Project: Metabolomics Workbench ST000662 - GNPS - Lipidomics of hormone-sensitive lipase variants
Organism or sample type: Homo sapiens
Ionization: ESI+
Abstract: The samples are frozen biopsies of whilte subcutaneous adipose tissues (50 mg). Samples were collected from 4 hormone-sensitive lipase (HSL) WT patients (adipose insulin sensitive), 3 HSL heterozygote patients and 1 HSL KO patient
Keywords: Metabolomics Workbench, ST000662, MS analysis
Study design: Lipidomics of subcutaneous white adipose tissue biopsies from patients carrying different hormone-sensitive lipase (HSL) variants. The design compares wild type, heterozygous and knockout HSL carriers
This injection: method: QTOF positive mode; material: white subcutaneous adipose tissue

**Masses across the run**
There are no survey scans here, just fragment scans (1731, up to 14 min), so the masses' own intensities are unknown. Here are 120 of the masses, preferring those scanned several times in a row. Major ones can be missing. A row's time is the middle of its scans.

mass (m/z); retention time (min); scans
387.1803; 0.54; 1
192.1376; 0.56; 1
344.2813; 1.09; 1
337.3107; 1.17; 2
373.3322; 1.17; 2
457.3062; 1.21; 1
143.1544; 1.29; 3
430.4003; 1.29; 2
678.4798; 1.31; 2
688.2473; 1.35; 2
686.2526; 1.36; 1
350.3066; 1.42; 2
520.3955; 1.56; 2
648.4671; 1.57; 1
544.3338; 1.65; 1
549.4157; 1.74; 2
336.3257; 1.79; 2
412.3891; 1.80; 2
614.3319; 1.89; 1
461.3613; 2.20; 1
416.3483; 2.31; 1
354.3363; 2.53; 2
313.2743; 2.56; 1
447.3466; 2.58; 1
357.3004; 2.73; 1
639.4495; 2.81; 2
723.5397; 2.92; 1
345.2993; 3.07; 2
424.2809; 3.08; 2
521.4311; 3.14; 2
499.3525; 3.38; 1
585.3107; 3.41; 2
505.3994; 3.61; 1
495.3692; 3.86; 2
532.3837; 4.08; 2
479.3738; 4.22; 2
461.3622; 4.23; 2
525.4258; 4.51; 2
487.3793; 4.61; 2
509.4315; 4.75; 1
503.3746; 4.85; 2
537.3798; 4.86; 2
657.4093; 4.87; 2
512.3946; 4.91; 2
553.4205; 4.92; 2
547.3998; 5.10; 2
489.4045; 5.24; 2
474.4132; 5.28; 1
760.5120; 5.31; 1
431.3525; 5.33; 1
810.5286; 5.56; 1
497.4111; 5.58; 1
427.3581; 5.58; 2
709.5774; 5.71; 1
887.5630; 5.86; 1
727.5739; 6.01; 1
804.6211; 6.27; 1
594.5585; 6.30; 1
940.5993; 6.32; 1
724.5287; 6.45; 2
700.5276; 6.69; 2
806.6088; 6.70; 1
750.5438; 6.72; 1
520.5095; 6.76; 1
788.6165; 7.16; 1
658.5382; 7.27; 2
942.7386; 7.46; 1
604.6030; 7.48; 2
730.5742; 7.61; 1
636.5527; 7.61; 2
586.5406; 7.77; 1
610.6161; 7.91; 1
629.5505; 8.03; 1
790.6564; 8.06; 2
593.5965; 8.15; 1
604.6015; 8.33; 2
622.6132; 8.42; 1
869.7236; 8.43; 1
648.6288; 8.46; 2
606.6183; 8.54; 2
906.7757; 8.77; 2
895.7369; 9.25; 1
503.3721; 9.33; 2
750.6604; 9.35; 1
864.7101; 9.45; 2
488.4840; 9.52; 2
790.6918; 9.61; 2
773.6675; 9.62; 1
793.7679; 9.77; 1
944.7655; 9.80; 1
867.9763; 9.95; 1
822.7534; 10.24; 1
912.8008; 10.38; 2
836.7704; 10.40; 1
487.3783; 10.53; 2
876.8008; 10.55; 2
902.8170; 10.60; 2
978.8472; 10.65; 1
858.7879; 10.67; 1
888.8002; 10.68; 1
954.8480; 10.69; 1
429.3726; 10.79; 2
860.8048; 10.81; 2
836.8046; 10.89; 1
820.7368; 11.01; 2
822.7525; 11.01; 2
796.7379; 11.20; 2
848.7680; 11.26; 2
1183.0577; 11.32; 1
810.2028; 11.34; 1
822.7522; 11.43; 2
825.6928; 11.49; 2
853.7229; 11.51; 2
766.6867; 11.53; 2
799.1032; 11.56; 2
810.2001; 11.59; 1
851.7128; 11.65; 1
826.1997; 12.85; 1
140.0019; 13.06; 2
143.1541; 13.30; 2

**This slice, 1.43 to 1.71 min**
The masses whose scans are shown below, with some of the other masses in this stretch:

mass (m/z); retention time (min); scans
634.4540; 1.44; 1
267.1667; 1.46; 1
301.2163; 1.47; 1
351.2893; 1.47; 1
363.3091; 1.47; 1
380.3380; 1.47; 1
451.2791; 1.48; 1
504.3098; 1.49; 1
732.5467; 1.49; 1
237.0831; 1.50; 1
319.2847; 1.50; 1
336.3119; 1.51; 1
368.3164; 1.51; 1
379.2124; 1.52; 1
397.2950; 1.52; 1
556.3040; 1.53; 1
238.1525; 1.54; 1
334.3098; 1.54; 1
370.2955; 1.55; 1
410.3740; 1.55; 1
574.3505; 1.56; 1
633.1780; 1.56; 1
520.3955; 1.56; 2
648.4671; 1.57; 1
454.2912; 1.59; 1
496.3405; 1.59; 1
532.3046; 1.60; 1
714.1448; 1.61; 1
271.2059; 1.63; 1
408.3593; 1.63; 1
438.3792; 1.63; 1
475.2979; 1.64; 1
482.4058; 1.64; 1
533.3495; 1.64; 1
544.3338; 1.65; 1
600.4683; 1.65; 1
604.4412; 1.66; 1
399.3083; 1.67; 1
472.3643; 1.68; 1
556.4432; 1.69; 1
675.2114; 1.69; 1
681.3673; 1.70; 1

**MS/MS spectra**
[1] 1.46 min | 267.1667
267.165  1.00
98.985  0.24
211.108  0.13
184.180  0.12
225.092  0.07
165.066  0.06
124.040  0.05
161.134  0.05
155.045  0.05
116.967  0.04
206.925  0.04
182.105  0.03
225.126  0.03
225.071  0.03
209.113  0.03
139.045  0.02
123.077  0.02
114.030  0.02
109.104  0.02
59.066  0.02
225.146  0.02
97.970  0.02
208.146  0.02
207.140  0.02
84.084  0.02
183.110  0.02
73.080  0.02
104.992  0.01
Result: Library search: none. No formula scored well.

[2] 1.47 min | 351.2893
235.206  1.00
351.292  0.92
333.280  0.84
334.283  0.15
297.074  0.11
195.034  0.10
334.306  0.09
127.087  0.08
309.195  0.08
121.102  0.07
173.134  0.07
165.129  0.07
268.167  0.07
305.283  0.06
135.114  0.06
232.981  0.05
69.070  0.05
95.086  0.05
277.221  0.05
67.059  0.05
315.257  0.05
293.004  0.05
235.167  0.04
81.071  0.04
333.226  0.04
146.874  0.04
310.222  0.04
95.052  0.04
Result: C22H39O3+; most likely C22H38O3 as [M+H]+. No structure assigned. (p = 0.86).
Assigned peaks: 351.292 = C22H39O3+ precursor; 333.280 = C22H37O2+ (H2O lost); 305.283 = C21H37O+ (CH2O2 lost); 235.206 = C16H27O+ (C6H12O2 lost); 121.102 = C9H13+; 95.086 = C7H11+; 69.070 = C5H9+
Possible structures for C22H38O3 [M+H]+ (probability): 3,4-Dimethyl-5-pentyl-2-furanundecanoic acid, CCCCCc1oc(CCCCCCCCCCC(=O)O)c(C)c1C: 0.39; something else: 0.61

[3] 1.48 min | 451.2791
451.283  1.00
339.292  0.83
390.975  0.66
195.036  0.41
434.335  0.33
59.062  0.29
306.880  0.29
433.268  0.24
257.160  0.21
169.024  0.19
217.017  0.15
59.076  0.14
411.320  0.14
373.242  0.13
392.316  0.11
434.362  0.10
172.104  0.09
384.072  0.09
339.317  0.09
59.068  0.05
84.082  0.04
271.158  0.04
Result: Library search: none. No formula scored well. Mass differences fit H2O to 433.268. By mass alone: 169.024 C6H5N2O4+.

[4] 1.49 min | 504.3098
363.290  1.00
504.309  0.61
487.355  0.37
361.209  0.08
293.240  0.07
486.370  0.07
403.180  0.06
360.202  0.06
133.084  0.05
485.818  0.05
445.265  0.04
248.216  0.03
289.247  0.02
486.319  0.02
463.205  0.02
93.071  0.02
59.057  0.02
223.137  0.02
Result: Lipid: LPE 20:3 (C25H46NO7P, [M+H]+). Double-bond position and branching are not determined.
Assigned peaks: 504.309 = C25H47NO7P+ precursor; 363.290 = C23H39O3+ (C2H8NO4P lost)

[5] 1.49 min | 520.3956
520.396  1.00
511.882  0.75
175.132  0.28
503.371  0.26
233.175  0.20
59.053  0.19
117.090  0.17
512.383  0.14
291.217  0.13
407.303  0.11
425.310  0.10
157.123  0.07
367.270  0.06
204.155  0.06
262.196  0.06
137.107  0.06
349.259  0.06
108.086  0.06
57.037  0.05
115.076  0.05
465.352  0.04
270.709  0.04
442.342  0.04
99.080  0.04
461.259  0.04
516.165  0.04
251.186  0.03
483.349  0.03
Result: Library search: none. No formula scored well. Mass differences fit NH3 to 503.371. By mass alone: 157.123 C9H17O2+, 115.076 C6H11O2+.

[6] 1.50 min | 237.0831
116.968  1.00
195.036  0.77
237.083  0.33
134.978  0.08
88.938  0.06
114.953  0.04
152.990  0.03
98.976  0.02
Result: Reads as inorganic or metal-containing ion. (p = 0.93)

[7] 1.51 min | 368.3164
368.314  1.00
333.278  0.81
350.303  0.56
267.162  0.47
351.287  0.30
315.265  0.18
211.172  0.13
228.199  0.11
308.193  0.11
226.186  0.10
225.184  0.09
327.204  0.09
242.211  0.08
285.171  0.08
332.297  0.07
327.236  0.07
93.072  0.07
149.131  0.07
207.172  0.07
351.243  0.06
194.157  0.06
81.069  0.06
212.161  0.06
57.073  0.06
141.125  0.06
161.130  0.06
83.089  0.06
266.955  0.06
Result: Appears at about the same time as scan 2, and together they fit one molecule, C22H38O3, as [M+H]+ there and [M+NH4]+ here. Going by this scan only: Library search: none. No formula scored well. By mass alone: 81.069 C6H9+.

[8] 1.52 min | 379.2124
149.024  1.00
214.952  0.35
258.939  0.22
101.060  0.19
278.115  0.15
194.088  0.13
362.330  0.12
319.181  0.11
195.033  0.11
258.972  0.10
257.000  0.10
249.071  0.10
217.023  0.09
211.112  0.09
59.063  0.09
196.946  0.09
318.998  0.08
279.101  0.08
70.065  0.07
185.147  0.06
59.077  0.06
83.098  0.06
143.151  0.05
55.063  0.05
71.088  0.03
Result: C21H31O6+; most likely C21H30O6 as [M+H]+. No structure assigned. (p = 0.82). Class: Benzene and substituted derivatives.
Assigned peaks: 278.115 = C15H18O5+•; 149.024 = C8H5O3+; 101.060 = C5H9O2+
Possible structures for C21H30O6 [M+H]+ (probability): CCCCC(CC)COC(=O)c1ccccc1C(=O)OC1(OC)CCCO1: 0.14; CCCCCCCCOC(=O)c1ccccc1C(=O)OCCCCC(=O)O (in silico): 0.06; 2-[2-ethyl-6-(oxan-2-yloxy)hexoxy]carbonylbenzoic acid, CCC(CCCCOC1CCCCO1)COC(=O)c1ccccc1C(=O)O: 0.04; something else: 0.76

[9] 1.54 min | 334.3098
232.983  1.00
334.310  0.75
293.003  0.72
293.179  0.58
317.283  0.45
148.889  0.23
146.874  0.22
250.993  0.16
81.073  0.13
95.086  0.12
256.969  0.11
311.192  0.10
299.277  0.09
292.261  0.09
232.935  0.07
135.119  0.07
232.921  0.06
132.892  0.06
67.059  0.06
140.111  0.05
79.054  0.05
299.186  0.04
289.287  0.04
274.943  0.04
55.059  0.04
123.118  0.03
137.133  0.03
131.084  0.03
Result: Ion formula probably C22H40NO+. Some main peaks are unassigned, so the spectrum may be mixed.

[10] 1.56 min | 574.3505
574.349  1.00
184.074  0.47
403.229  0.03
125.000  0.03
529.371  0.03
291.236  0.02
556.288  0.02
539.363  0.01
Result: Ion formula probably C29H53NO8P+.
Assigned peaks: 574.349 = C29H53NO8P+ precursor; 184.074 = C5H15NO4P+; 125.000 = C2H6O4P+

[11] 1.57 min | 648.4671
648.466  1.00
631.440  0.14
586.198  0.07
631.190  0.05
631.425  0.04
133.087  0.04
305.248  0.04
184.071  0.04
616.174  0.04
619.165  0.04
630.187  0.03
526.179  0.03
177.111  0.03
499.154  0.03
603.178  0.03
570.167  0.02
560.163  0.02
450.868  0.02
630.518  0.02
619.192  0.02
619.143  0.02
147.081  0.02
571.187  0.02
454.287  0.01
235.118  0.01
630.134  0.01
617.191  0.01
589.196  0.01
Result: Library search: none. No formula scored well. Mass differences fit NH3 to 631.440. By mass alone: 133.087 C6H13O3+.

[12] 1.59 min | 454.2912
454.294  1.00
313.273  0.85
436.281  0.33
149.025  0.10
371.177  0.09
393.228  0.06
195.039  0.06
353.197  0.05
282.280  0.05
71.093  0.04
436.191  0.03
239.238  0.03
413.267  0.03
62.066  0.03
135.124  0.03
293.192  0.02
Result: [M+H]+ of LPE 16:0, C21H44NO7P (rule-based lipid annotation).
Assigned peaks: 454.294 = C21H45NO7P+ precursor; 436.281 = C21H43NO6P+ (H2O lost); 313.273 = C19H37O3+ (C2H8NO4P lost); 282.280 = C18H36NO+ (C3H9O6P lost)

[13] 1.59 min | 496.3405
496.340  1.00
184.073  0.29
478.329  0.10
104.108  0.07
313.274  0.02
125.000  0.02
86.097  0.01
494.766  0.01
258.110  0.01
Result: lysophosphatidylcholine; LPC 16:0; C24H50NO7P; [M+H]+. The spectrum gives chain length, not branching or attachment site.
Assigned peaks: 496.340 = C24H51NO7P+ precursor; 478.329 = C24H49NO6P+ (H2O lost); 313.274 = C19H37O3+ (C5H14NO4P lost); 184.073 = C5H15NO4P+; 125.000 = C2H6O4P+; 104.108 = C5H14NO+; 86.097 = C5H12N+

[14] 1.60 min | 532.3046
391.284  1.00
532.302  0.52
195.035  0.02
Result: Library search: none. Ranked ion formulas (unconfirmed): C25H46N3O7S+ 0.15. Mass differences fit C2H8NO4P to 391.284.

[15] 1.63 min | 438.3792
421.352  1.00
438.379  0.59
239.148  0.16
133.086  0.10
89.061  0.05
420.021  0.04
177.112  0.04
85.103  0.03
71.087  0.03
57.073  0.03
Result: C23H52NO6+; most likely C23H48O6 as [M+NH4]+. No structure assigned. (p = 0.96). Class: Organooxygen compounds.
Assigned peaks: 438.379 = C23H52NO6+ precursor; 421.352 = C23H49O6+ (NH3 lost)
Possible structures for C23H48O6 [M+NH4]+ (probability): 2-[2-[2-[2-(2-tridecoxyethoxy)ethoxy]ethoxy]ethoxy]ethanol, CCCCCCCCCCCCCOCCOCCOCCOCCOCCO: 0.13; CC(C)CCCCCCCCCCOCCOCCOCCOCCOCCO: 0.09; CCCCCCCCCCC(C)COCCOCCOCCOCCOCCO (in silico): 0.03; something else: 0.75

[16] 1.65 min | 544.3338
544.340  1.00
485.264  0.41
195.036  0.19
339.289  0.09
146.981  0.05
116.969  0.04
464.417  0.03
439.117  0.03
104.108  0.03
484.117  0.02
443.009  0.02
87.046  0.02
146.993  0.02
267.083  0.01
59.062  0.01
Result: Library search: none. Ranked ion formulas (unconfirmed): C26H52NNaO7P+ 0.20.

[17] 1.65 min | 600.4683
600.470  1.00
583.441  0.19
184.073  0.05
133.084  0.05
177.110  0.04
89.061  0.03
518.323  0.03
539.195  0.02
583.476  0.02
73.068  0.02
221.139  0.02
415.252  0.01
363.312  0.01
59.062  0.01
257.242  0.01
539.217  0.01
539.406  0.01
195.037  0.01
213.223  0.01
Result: Ion formula probably C30H66NO10+. This spectrum alone may not be enough to confirm it. (p = 0.79).
Assigned peaks: 600.470 = C30H66NO10+ precursor; 583.441 = C30H63O10+ (NH3 lost); 415.252 = C18H39O10+ (C12H27N lost); 363.312 = C20H43O5+; 221.139 = C10H21O5+
Possible structures for C30H62O10 [M+NH4]+ (probability): Polidocanol, CCCCCCCCCCCCOCCOCCOCCOCCOCCOCCOCCOCCOCCO: 0.54; something else: 0.46

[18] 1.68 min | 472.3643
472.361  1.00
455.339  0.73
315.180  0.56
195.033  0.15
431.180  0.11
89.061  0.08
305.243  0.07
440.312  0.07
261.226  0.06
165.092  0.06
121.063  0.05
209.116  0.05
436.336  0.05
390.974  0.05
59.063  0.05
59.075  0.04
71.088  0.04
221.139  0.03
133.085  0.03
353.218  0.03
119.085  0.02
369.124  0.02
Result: C26H50NO6+; most likely C26H46O6 as [M+NH4]+. No structure assigned. (p = 0.95). Class: Benzene and substituted derivatives.
Assigned peaks: 472.361 = C26H50NO6+ precursor; 455.339 = C26H47O6+ (NH3 lost); 315.180 = C16H27O6+ (C10H23N lost); 165.092 = C10H13O2+

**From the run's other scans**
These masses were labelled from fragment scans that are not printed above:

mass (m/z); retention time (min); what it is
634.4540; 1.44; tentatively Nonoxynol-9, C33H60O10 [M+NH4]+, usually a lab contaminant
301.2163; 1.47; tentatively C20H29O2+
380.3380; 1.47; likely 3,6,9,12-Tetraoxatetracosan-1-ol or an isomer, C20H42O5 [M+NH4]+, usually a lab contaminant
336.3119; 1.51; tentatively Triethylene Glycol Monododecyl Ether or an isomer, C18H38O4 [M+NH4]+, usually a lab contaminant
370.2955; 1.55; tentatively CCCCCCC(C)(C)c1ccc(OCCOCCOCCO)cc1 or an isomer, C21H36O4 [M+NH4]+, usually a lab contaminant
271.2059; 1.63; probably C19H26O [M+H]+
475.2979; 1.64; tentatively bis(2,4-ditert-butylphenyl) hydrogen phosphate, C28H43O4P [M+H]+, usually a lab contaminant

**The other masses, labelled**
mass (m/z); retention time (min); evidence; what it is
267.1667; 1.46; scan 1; unknown
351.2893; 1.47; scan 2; probably C22H38O3 [M+H]+
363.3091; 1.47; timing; probably [M+H]+ of the molecule that gives 380.3380 (likely 3,6,9,12-Tetraoxatetracosan-1-ol or an isomer), usually a lab contaminant
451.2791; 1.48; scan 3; unknown
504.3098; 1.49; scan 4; LPE 20:3, C25H46NO7P [M+H]+
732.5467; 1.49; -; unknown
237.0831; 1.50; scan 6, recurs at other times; probably an inorganic or metal-containing ion (perhaps background, or a peak's tail)
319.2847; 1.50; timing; probably [M+H]+ of the molecule that gives 336.3119 (tentatively Triethylene Glycol Monododecyl Ether or an isomer), usually a lab contaminant
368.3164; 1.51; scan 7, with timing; probably [M+NH4]+ of the molecule that gives 351.2893 (C22H38O3)
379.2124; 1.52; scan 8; probably C21H30O6 [M+H]+
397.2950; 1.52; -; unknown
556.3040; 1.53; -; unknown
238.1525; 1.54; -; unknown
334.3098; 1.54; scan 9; tentatively C22H40NO+ (the spectrum may be mixed)
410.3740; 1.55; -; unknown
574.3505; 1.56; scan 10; tentatively C29H53NO8P+
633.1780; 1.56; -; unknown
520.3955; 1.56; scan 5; unknown
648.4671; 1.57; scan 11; unknown
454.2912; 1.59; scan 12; LPE 16:0, C21H44NO7P [M+H]+
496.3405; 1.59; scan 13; LPC 16:0, C24H50NO7P [M+H]+
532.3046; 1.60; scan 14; unknown
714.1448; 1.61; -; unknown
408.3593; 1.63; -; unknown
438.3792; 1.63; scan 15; probably C23H48O6 [M+NH4]+, in a PEG-type series, so probably a contaminant
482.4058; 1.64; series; probably a PEG-type polymer or detergent, one of a series with steps of C2H4O
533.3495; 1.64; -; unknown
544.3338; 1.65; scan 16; unknown
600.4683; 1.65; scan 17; tentatively C30H66NO10+, in a PEG-type series, so probably a contaminant
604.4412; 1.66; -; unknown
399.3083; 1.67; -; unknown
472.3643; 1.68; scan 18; probably C26H46O6 [M+NH4]+
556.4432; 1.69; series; probably a PEG-type polymer or detergent, one of a series with steps of C2H4O
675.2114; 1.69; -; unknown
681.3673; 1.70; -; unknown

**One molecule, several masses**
- At 1.47 min, 2 masses probably come from one molecule, C22H38O3: 351.2893 [M+H]+ and 368.3164 [M+NH4]+.
- At 1.47 min, 2 masses probably come from one molecule, likely 3,6,9,12-Tetraoxatetracosan-1-ol or an isomer (C20H42O5), usually a lab contaminant: 380.3380 [M+NH4]+ and 363.3091 [M+H]+.
- At 1.51 min, 2 masses probably come from one molecule, tentatively Triethylene Glycol Monododecyl Ether or an isomer (C18H38O4), usually a lab contaminant: 336.3119 [M+NH4]+ and 319.2847 [M+H]+.